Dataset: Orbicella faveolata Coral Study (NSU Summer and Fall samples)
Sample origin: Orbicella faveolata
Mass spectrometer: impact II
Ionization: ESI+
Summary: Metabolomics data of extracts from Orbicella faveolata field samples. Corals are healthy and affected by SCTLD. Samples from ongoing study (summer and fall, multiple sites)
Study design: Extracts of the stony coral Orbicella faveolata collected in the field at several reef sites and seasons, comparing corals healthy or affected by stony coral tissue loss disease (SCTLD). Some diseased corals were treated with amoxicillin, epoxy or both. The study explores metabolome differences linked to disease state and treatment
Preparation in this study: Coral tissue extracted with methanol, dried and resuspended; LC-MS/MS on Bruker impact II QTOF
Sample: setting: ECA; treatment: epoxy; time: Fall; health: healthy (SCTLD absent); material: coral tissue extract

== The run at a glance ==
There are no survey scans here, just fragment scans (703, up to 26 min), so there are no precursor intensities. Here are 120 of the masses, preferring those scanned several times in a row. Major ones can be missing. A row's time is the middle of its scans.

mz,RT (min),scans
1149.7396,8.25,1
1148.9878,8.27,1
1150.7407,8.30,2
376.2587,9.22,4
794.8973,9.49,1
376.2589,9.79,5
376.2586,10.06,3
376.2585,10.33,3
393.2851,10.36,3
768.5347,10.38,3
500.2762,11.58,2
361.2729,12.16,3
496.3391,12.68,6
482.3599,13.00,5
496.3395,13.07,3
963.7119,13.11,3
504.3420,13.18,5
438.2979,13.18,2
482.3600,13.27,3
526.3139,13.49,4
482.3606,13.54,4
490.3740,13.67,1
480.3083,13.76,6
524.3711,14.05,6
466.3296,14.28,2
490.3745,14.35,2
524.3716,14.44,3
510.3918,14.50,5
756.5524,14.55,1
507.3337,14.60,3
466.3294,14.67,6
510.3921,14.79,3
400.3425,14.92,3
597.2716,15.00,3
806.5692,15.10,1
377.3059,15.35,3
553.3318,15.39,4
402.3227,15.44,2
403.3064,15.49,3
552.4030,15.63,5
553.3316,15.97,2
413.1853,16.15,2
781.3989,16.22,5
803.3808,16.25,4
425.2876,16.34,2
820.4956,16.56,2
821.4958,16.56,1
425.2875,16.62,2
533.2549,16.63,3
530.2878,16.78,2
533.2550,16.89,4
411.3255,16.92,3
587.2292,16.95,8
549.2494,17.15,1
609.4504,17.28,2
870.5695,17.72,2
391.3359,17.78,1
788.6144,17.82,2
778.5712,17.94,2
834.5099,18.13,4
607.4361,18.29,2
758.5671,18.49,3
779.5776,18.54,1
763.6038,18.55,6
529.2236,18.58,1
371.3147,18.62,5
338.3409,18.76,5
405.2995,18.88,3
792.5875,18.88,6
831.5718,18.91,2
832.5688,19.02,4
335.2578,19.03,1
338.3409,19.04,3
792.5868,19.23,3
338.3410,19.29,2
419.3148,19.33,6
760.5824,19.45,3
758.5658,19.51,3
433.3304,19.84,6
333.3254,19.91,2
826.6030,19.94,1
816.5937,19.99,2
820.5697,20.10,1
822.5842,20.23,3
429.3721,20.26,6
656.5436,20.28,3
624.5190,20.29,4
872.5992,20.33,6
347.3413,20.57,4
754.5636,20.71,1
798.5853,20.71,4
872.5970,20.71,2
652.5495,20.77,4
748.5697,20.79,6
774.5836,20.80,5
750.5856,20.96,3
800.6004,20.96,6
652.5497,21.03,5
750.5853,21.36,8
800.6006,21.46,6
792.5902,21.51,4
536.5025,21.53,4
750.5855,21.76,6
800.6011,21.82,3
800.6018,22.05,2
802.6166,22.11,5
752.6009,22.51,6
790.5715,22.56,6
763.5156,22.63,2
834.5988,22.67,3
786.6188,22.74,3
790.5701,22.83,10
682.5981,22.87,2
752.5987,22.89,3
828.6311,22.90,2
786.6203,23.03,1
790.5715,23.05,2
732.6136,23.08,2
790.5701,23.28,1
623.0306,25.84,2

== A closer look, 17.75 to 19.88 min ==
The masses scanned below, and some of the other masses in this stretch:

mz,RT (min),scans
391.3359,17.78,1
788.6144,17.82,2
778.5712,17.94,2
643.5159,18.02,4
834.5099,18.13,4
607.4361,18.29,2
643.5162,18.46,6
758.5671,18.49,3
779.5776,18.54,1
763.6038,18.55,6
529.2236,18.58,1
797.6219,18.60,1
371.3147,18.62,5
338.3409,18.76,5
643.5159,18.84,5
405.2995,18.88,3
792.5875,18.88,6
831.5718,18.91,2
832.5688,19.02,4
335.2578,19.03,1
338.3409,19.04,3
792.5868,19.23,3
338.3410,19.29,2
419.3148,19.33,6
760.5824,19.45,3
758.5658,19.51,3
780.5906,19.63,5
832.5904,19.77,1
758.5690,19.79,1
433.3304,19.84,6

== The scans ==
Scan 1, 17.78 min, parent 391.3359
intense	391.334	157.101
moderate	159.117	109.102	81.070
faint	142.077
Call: Tentative composition C29H43+. Another ion of the same compound would help confirm this.
Fragment ions:
- 391.334 = C29H43+ (precursor)
- 159.117 = C12H15+
- 157.101 = C12H13+
- 109.102 = C8H13+
- 81.070 = C6H9+

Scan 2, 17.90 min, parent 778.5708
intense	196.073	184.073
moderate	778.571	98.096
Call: Tentative composition C45H81NO7P+.
Fragment ions:
- 778.571 = C45H81NO7P+ (precursor)
- 196.073 = C6H15NO4P+
- 98.096 = C6H12N+

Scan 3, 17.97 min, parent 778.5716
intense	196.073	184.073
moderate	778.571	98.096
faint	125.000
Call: Tentative composition C45H81NO7P+.
Fragment ions:
- 778.571 = C45H81NO7P+ (precursor)
- 196.073 = C6H15NO4P+
- 98.096 = C6H12N+

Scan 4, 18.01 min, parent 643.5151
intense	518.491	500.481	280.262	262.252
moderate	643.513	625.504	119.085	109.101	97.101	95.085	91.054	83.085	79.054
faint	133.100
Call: [M+H]+ of C36H71N2O5P; a weak lead is CCCCCCCCCC=CCCC=CC(O)C(COP(=O)(O)CCN)NC(=O)CCCCCCCCCCCCCCC or something close to it.
Fragment ions:
- 643.513 = C36H72N2O5P+ (precursor)
- 625.504 = C36H70N2O4P+
- 518.491 = C34H64NO2+
- 500.481 = C34H62NO+
- 280.262 = C18H34NO+
- 262.252 = C18H32N+
- 133.100 = C10H13+
- 119.085 = C9H11+
- 109.101 = C8H13+
- 97.101 = C7H13+
- 95.085 = C7H11+
- 91.054 = C7H7+
- 83.085 = C6H11+
- 79.054 = C6H7+

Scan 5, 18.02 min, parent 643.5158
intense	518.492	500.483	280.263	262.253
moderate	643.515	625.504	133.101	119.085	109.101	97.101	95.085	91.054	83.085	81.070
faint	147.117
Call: [M+H]+ of C36H71N2O5P; a weak lead is CCCCCCCCCC=CCCC=CC(O)C(COP(=O)(O)CCN)NC(=O)CCCCCCCCCCCCCCC or something close to it.
Fragment ions:
- 643.515 = C36H72N2O5P+ (precursor)
- 625.504 = C36H70N2O4P+
- 518.492 = C34H64NO2+
- 500.483 = C34H62NO+
- 280.263 = C18H34NO+
- 262.253 = C18H32N+
- 133.101 = C10H13+
- 119.085 = C9H11+
- 109.101 = C8H13+
- 97.101 = C7H13+
- 95.085 = C7H11+
- 91.054 = C7H7+
- 83.085 = C6H11+
- 81.070 = C6H9+

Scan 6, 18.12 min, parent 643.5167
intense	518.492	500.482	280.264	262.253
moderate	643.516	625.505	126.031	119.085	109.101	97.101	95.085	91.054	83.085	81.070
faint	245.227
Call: [M+H]+ of C36H71N2O5P; a weak lead is CCCCCCCCCC=CCCC=CC(O)C(COP(=O)(O)CCN)NC(=O)CCCCCCCCCCCCCCC or something close to it.
Fragment ions:
- 643.516 = C36H72N2O5P+ (precursor)
- 625.505 = C36H70N2O4P+
- 518.492 = C34H64NO2+
- 500.482 = C34H62NO+
- 280.264 = C18H34NO+
- 262.253 = C18H32N+
- 245.227 = C18H29+
- 126.031 = C2H9NO3P+
- 119.085 = C9H11+
- 109.101 = C8H13+
- 97.101 = C7H13+
- 95.085 = C7H11+
- 91.054 = C7H7+
- 83.085 = C6H11+
- 81.070 = C6H9+

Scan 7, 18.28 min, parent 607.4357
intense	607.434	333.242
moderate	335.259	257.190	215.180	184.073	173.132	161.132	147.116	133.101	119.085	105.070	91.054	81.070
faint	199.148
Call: Tentative composition C39H59O5+.
Fragment ions:
- 607.434 = C39H59O5+ (precursor)
- 335.259 = C21H35O3+
- 333.242 = C21H33O3+
- 257.190 = C18H25O+
- 215.180 = C16H23+
- 199.148 = C15H19+
- 173.132 = C13H17+
- 161.132 = C12H17+
- 147.116 = C11H15+
- 133.101 = C10H13+
- 119.085 = C9H11+
- 105.070 = C8H9+
- 91.054 = C7H7+
- 81.070 = C6H9+

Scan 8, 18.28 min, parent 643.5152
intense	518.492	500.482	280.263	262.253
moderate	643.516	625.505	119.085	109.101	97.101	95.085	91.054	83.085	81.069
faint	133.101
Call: [M+H]+ of C36H71N2O5P; a weak lead is CCCCCCCCCC=CCCC=CC(O)C(COP(=O)(O)CCN)NC(=O)CCCCCCCCCCCCCCC or something close to it.
Fragment ions:
- 643.516 = C36H72N2O5P+ (precursor)
- 625.505 = C36H70N2O4P+
- 518.492 = C34H64NO2+
- 500.482 = C34H62NO+
- 280.263 = C18H34NO+
- 262.253 = C18H32N+
- 133.101 = C10H13+
- 119.085 = C9H11+
- 109.101 = C8H13+
- 97.101 = C7H13+
- 95.085 = C7H11+
- 91.054 = C7H7+
- 83.085 = C6H11+
- 81.069 = C6H9+

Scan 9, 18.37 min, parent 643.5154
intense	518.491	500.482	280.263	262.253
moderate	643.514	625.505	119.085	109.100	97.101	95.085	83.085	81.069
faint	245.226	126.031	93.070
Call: [M+H]+ of C36H71N2O5P; a weak lead is CCCCCCCCCC=CCCC=CC(O)C(COP(=O)(O)CCN)NC(=O)CCCCCCCCCCCCCCC or something close to it.
Fragment ions:
- 643.514 = C36H72N2O5P+ (precursor)
- 625.505 = C36H70N2O4P+
- 518.491 = C34H64NO2+
- 500.482 = C34H62NO+
- 280.263 = C18H34NO+
- 262.253 = C18H32N+
- 126.031 = C2H9NO3P+
- 119.085 = C9H11+
- 109.100 = C8H13+
- 97.101 = C7H13+
- 95.085 = C7H11+
- 93.070 = C7H9+
- 83.085 = C6H11+
- 81.069 = C6H9+

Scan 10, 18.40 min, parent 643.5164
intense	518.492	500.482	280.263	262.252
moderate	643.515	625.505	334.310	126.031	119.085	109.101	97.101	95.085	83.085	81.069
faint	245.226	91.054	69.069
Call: [M+H]+ of C36H71N2O5P; a weak lead is CCCCCCCCCC=CCCC=CC(O)C(COP(=O)(O)CCN)NC(=O)CCCCCCCCCCCCCCC or something close to it.
Fragment ions:
- 643.515 = C36H72N2O5P+ (precursor)
- 625.505 = C36H70N2O4P+
- 518.492 = C34H64NO2+
- 500.482 = C34H62NO+
- 334.310 = C22H40NO+
- 280.263 = C18H34NO+
- 262.252 = C18H32N+
- 245.226 = C18H29+
- 126.031 = C2H9NO3P+
- 119.085 = C9H11+
- 109.101 = C8H13+
- 97.101 = C7H13+
- 95.085 = C7H11+
- 91.054 = C7H7+
- 83.085 = C6H11+
- 81.069 = C6H9+

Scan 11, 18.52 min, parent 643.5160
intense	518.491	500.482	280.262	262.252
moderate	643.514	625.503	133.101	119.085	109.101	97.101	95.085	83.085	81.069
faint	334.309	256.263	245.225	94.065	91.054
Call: [M+H]+ of C36H71N2O5P; a weak lead is CCCCCCCCCC=CCCC=CC(O)C(COP(=O)(O)CCN)NC(=O)CCCCCCCCCCCCCCC or something close to it.
Fragment ions:
- 643.514 = C36H72N2O5P+ (precursor)
- 625.503 = C36H70N2O4P+
- 518.491 = C34H64NO2+
- 500.482 = C34H62NO+
- 334.309 = C22H40NO+
- 280.262 = C18H34NO+
- 262.252 = C18H32N+
- 256.263 = C16H34NO+
- 133.101 = C10H13+
- 119.085 = C9H11+
- 109.101 = C8H13+
- 97.101 = C7H13+
- 95.085 = C7H11+
- 94.065 = C6H8N+
- 91.054 = C7H7+
- 83.085 = C6H11+
- 81.069 = C6H9+

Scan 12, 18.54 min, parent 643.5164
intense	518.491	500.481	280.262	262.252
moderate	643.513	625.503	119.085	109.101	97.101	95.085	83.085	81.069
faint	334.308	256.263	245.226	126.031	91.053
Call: [M+H]+ of C36H71N2O5P; a weak lead is CCCCCCCCCC=CCCC=CC(O)C(COP(=O)(O)CCN)NC(=O)CCCCCCCCCCCCCCC or something close to it.
Fragment ions:
- 643.513 = C36H72N2O5P+ (precursor)
- 625.503 = C36H70N2O4P+
- 518.491 = C34H64NO2+
- 500.481 = C34H62NO+
- 334.308 = C22H40NO+
- 280.262 = C18H34NO+
- 262.252 = C18H32N+
- 256.263 = C16H34NO+
- 126.031 = C2H9NO3P+
- 119.085 = C9H11+
- 109.101 = C8H13+
- 97.101 = C7H13+
- 95.085 = C7H11+
- 91.053 = C7H7+
- 83.085 = C6H11+
- 81.069 = C6H9+

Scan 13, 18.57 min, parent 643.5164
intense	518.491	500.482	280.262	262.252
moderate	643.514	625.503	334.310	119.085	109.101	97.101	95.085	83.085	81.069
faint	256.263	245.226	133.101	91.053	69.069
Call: [M+H]+ of C36H71N2O5P; a weak lead is CCCCCCCCCC=CCCC=CC(O)C(COP(=O)(O)CCN)NC(=O)CCCCCCCCCCCCCCC or something close to it.
Fragment ions:
- 643.514 = C36H72N2O5P+ (precursor)
- 625.503 = C36H70N2O4P+
- 518.491 = C34H64NO2+
- 500.482 = C34H62NO+
- 334.310 = C22H40NO+
- 280.262 = C18H34NO+
- 262.252 = C18H32N+
- 256.263 = C16H34NO+
- 133.101 = C10H13+
- 119.085 = C9H11+
- 109.101 = C8H13+
- 97.101 = C7H13+
- 95.085 = C7H11+
- 91.053 = C7H7+
- 83.085 = C6H11+
- 81.069 = C6H9+

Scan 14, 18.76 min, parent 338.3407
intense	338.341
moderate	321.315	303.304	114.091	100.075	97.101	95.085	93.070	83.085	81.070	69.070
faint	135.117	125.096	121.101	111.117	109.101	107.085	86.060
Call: Ion C22H44NO+, likely [M+H]+ of C22H43NO; structure open. Likely class: Fatty Acyls.
Fragment ions:
- 338.341 = C22H44NO+ (precursor)
- 321.315 = C22H41O+
- 303.304 = C22H39+
- 135.117 = C10H15+
- 125.096 = C8H13O+
- 121.101 = C9H13+
- 114.091 = C6H12NO+
- 111.117 = C8H15+
- 109.101 = C8H13+
- 107.085 = C8H11+
- 100.075 = C5H10NO+
- 97.101 = C7H13+
- 95.085 = C7H11+
- 93.070 = C7H9+
- 86.060 = C4H8NO+
- 83.085 = C6H11+
- 81.070 = C6H9+
- 69.070 = C5H9+

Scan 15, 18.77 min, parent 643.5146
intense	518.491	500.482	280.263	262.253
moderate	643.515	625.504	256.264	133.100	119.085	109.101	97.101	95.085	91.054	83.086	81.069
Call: [M+H]+ of C36H71N2O5P; a weak lead is CCCCCCCCCC=CCCC=CC(O)C(COP(=O)(O)CCN)NC(=O)CCCCCCCCCCCCCCC or something close to it.
Fragment ions:
- 643.515 = C36H72N2O5P+ (precursor)
- 625.504 = C36H70N2O4P+
- 518.491 = C34H64NO2+
- 500.482 = C34H62NO+
- 280.263 = C18H34NO+
- 262.253 = C18H32N+
- 256.264 = C16H34NO+
- 133.100 = C10H13+
- 119.085 = C9H11+
- 109.101 = C8H13+
- 97.101 = C7H13+
- 95.085 = C7H11+
- 91.054 = C7H7+
- 83.086 = C6H11+
- 81.069 = C6H9+

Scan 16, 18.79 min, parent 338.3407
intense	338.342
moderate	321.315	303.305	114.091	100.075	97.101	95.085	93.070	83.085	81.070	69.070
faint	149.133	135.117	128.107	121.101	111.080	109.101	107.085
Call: Ion C22H44NO+, likely [M+H]+ of C22H43NO; structure open. Likely class: Fatty Acyls.
Fragment ions:
- 338.342 = C22H44NO+ (precursor)
- 321.315 = C22H41O+
- 303.305 = C22H39+
- 149.133 = C11H17+
- 135.117 = C10H15+
- 128.107 = C7H14NO+
- 121.101 = C9H13+
- 114.091 = C6H12NO+
- 111.080 = C7H11O+
- 109.101 = C8H13+
- 107.085 = C8H11+
- 100.075 = C5H10NO+
- 97.101 = C7H13+
- 95.085 = C7H11+
- 93.070 = C7H9+
- 83.085 = C6H11+
- 81.070 = C6H9+
- 69.070 = C5H9+

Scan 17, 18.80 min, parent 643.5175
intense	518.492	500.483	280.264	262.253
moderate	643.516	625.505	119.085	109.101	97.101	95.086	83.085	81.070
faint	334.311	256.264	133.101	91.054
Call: [M+H]+ of C36H71N2O5P; a weak lead is CCCCCCCCCC=CCCC=CC(O)C(COP(=O)(O)CCN)NC(=O)CCCCCCCCCCCCCCC or something close to it.
Fragment ions:
- 643.516 = C36H72N2O5P+ (precursor)
- 625.505 = C36H70N2O4P+
- 518.492 = C34H64NO2+
- 500.483 = C34H62NO+
- 334.311 = C22H40NO+
- 280.264 = C18H34NO+
- 262.253 = C18H32N+
- 256.264 = C16H34NO+
- 133.101 = C10H13+
- 119.085 = C9H11+
- 109.101 = C8H13+
- 97.101 = C7H13+
- 95.086 = C7H11+
- 91.054 = C7H7+
- 83.085 = C6H11+
- 81.070 = C6H9+

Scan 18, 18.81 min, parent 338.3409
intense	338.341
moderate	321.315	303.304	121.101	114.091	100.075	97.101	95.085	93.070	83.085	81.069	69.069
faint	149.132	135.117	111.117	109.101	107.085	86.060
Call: Ion C22H44NO+, likely [M+H]+ of C22H43NO; structure open.
Fragment ions:
- 338.341 = C22H44NO+ (precursor)
- 321.315 = C22H41O+
- 303.304 = C22H39+
- 149.132 = C11H17+
- 135.117 = C10H15+
- 121.101 = C9H13+
- 114.091 = C6H12NO+
- 111.117 = C8H15+
- 109.101 = C8H13+
- 107.085 = C8H11+
- 100.075 = C5H10NO+
- 97.101 = C7H13+
- 95.085 = C7H11+
- 93.070 = C7H9+
- 86.060 = C4H8NO+
- 83.085 = C6H11+
- 81.069 = C6H9+
- 69.069 = C5H9+

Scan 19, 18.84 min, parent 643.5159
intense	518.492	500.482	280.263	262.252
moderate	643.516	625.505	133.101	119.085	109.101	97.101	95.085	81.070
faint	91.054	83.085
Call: [M+H]+ of C36H71N2O5P; a weak lead is CCCCCCCCCC=CCCC=CC(O)C(COP(=O)(O)CCN)NC(=O)CCCCCCCCCCCCCCC or something close to it.
Fragment ions:
- 643.516 = C36H72N2O5P+ (precursor)
- 625.505 = C36H70N2O4P+
- 518.492 = C34H64NO2+
- 500.482 = C34H62NO+
- 280.263 = C18H34NO+
- 262.252 = C18H32N+
- 133.101 = C10H13+
- 119.085 = C9H11+
- 109.101 = C8H13+
- 97.101 = C7H13+
- 95.085 = C7H11+
- 91.054 = C7H7+
- 83.085 = C6H11+
- 81.070 = C6H9+

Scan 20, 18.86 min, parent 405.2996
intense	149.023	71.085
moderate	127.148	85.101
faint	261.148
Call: [M+H]+ of C25H40O4; a weak lead is 2-O-(6-methylheptyl) 1-O-nonyl benzene-1,2-dicarboxylate, CCCCCCCCCOC(=O)c1ccccc1C(=O)OCCCCCC(C)C or something close to it.
Fragment ions:
- 149.023 = C8H5O3+
- 127.148 = C9H19+
- 85.101 = C6H13+
- 71.085 = C5H11+

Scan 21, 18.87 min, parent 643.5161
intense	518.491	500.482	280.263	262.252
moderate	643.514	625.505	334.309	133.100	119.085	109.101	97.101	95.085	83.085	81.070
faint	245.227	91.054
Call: [M+H]+ of C36H71N2O5P; a weak lead is CCCCCCCCCC=CCCC=CC(O)C(COP(=O)(O)CCN)NC(=O)CCCCCCCCCCCCCCC or something close to it.
Fragment ions:
- 643.514 = C36H72N2O5P+ (precursor)
- 625.505 = C36H70N2O4P+
- 518.491 = C34H64NO2+
- 500.482 = C34H62NO+
- 334.309 = C22H40NO+
- 280.263 = C18H34NO+
- 262.252 = C18H32N+
- 133.100 = C10H13+
- 119.085 = C9H11+
- 109.101 = C8H13+
- 97.101 = C7H13+
- 95.085 = C7H11+
- 83.085 = C6H11+
- 81.070 = C6H9+

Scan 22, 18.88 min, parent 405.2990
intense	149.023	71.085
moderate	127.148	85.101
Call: [M+H]+ of C25H40O4; a weak lead is 2-O-(6-methylheptyl) 1-O-nonyl benzene-1,2-dicarboxylate, CCCCCCCCCOC(=O)c1ccccc1C(=O)OCCCCCC(C)C or something close to it.
Fragment ions:
- 149.023 = C8H5O3+
- 127.148 = C9H19+
- 85.101 = C6H13+
- 71.085 = C5H11+

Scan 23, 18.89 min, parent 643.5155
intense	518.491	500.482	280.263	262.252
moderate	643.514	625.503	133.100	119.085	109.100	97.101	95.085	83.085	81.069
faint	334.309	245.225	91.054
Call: [M+H]+ of C36H71N2O5P; a weak lead is CCCCCCCCCC=CCCC=CC(O)C(COP(=O)(O)CCN)NC(=O)CCCCCCCCCCCCCCC or something close to it.
Fragment ions:
- 643.514 = C36H72N2O5P+ (precursor)
- 625.503 = C36H70N2O4P+
- 518.491 = C34H64NO2+
- 500.482 = C34H62NO+
- 334.309 = C22H40NO+
- 280.263 = C18H34NO+
- 262.252 = C18H32N+
- 245.225 = C18H29+
- 133.100 = C10H13+
- 119.085 = C9H11+
- 109.100 = C8H13+
- 97.101 = C7H13+
- 95.085 = C7H11+
- 91.054 = C7H7+
- 83.085 = C6H11+
- 81.069 = C6H9+

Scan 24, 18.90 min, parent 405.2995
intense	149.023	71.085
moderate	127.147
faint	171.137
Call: Ion C25H41O4+, likely [M+H]+ of C25H40O4; structure open. Likely class: Benzene and substituted derivatives.
Fragment ions:
- 149.023 = C8H5O3+
- 127.147 = C9H19+
- 71.085 = C5H11+
Structure candidates for C25H40O4 [M+H]+, most likely first:
- CC(C)CCCCCCOC(=O)c1ccccc1C(=O)OCCCCCC(C)C (7%)
- 2-O-nonyl 1-O-octyl benzene-1,2-dicarboxylate, CCCCCCCCCOC(=O)c1ccccc1C(=O)OCCCCCCCC (3%)
- 2-O-(7-methyloctyl) 1-O-octyl benzene-1,2-dicarboxylate, CCCCCCCCOC(=O)c1ccccc1C(=O)OCCCCCCC(C)C (3%)
- 1-O-butyl 2-O-tridecyl benzene-1,2-dicarboxylate, CCCCCCCCCCCCCOC(=O)c1ccccc1C(=O)OCCCC (3%)
- not listed (84%)

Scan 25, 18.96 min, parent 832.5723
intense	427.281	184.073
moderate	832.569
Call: Tentative composition C44H83NO11P+. A better scan would help confirm this.

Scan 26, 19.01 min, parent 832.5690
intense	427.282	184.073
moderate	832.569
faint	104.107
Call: Ion C44H83NO11P+, likely [M+H]+ of C44H82NO11P; structure open.

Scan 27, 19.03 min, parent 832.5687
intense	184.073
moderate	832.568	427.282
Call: Ion C44H83NO11P+, likely [M+H]+ of C44H82NO11P; structure open.

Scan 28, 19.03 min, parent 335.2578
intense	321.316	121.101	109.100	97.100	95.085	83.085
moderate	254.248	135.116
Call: By mass alone: 135.116 C10H15+, 121.101 C9H13+, 97.100 C7H13+, 95.085 C7H11+, 83.085 C6H11+.

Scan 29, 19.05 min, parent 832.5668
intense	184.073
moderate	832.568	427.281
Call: Ion C44H83NO11P+, likely [M+H]+ of C44H82NO11P; structure open.

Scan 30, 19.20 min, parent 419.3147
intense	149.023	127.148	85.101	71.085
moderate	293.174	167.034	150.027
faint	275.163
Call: [M+H]+ of C26H42O4; probably Diisononyl phthalate, CC(C)CCCCCCOC(=O)c1ccccc1C(=O)OCCCCCCC(C)C or a near isomer.
Fragment ions:
- 293.174 = C17H25O4+
- 167.034 = C8H7O4+
- 149.023 = C8H5O3+
- 127.148 = C9H19+
- 85.101 = C6H13+
- 71.085 = C5H11+

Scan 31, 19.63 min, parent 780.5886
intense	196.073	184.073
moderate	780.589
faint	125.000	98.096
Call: Tentative composition C45H83NO7P+. Likely class: Glycerophospholipids.
Fragment ions:
- 780.589 = C45H83NO7P+ (precursor)
- 196.073 = C6H15NO4P+

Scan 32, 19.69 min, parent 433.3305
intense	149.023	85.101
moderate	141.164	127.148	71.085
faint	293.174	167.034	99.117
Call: Ion C27H45O4+, likely [M+H]+ of C27H44O4; structure open.
Fragment ions:
- 167.034 = C8H7O4+
- 149.023 = C8H5O3+
- 141.164 = C10H21+
- 127.148 = C9H19+
- 99.117 = C7H15+
- 85.101 = C6H13+
- 71.085 = C5H11+

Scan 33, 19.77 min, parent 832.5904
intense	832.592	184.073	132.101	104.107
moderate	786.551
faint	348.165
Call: Losses from the precursor: C2H6O to 786.551. By mass alone: 104.107 C5H14NO+.

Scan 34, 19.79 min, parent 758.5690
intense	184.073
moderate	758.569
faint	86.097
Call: Probably PC 34:2, C42H80NO8P, as [M+H]+.

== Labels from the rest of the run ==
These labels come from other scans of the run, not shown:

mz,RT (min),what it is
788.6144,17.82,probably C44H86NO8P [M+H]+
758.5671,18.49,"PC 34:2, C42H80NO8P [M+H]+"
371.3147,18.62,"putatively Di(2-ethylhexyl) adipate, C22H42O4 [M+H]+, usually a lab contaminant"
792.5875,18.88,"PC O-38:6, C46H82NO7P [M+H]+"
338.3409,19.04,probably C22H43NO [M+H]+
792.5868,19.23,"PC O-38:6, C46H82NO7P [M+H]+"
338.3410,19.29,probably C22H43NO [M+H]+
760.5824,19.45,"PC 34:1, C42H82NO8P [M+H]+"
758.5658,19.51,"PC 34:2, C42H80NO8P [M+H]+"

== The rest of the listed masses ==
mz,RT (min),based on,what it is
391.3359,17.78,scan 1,tentatively C29H43+
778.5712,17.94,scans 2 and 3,tentatively C45H81NO7P+
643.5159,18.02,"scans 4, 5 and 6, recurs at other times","tentatively CCCCCCCCCC=CCCC=CC(O)C(COP(=O)(O)CCN)NC(=O)CCCCCCCCCCCCCCC or an isomer, C36H71N2O5P [M+H]+ (perhaps background, or a peak's tail)"
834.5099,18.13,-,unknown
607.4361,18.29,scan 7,tentatively C39H59O5+
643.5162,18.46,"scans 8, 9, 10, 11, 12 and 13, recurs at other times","tentatively CCCCCCCCCC=CCCC=CC(O)C(COP(=O)(O)CCN)NC(=O)CCCCCCCCCCCCCCC or an isomer, C36H71N2O5P [M+H]+ (perhaps background, or a peak's tail)"
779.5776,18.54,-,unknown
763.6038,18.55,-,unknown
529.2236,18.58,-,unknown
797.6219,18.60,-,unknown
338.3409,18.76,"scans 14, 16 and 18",probably C22H43NO [M+H]+
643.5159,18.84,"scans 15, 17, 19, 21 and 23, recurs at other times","tentatively CCCCCCCCCC=CCCC=CC(O)C(COP(=O)(O)CCN)NC(=O)CCCCCCCCCCCCCCC or an isomer, C36H71N2O5P [M+H]+ (perhaps background, or a peak's tail)"
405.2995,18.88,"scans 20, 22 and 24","tentatively 2-O-(6-methylheptyl) 1-O-nonyl benzene-1,2-dicarboxylate or an isomer, C25H40O4 [M+H]+, usually a lab contaminant"
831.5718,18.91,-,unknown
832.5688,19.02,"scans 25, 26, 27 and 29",probably C44H82NO11P [M+H]+
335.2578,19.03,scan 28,unknown
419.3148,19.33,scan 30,"likely Diisononyl phthalate or an isomer, C26H42O4 [M+H]+, usually a lab contaminant"
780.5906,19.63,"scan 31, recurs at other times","tentatively C45H83NO7P+ (perhaps background, or a peak's tail)"
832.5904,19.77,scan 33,unknown
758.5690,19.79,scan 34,"likely PC 34:2, C42H80NO8P [M+H]+"
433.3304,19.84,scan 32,probably C27H44O4 [M+H]+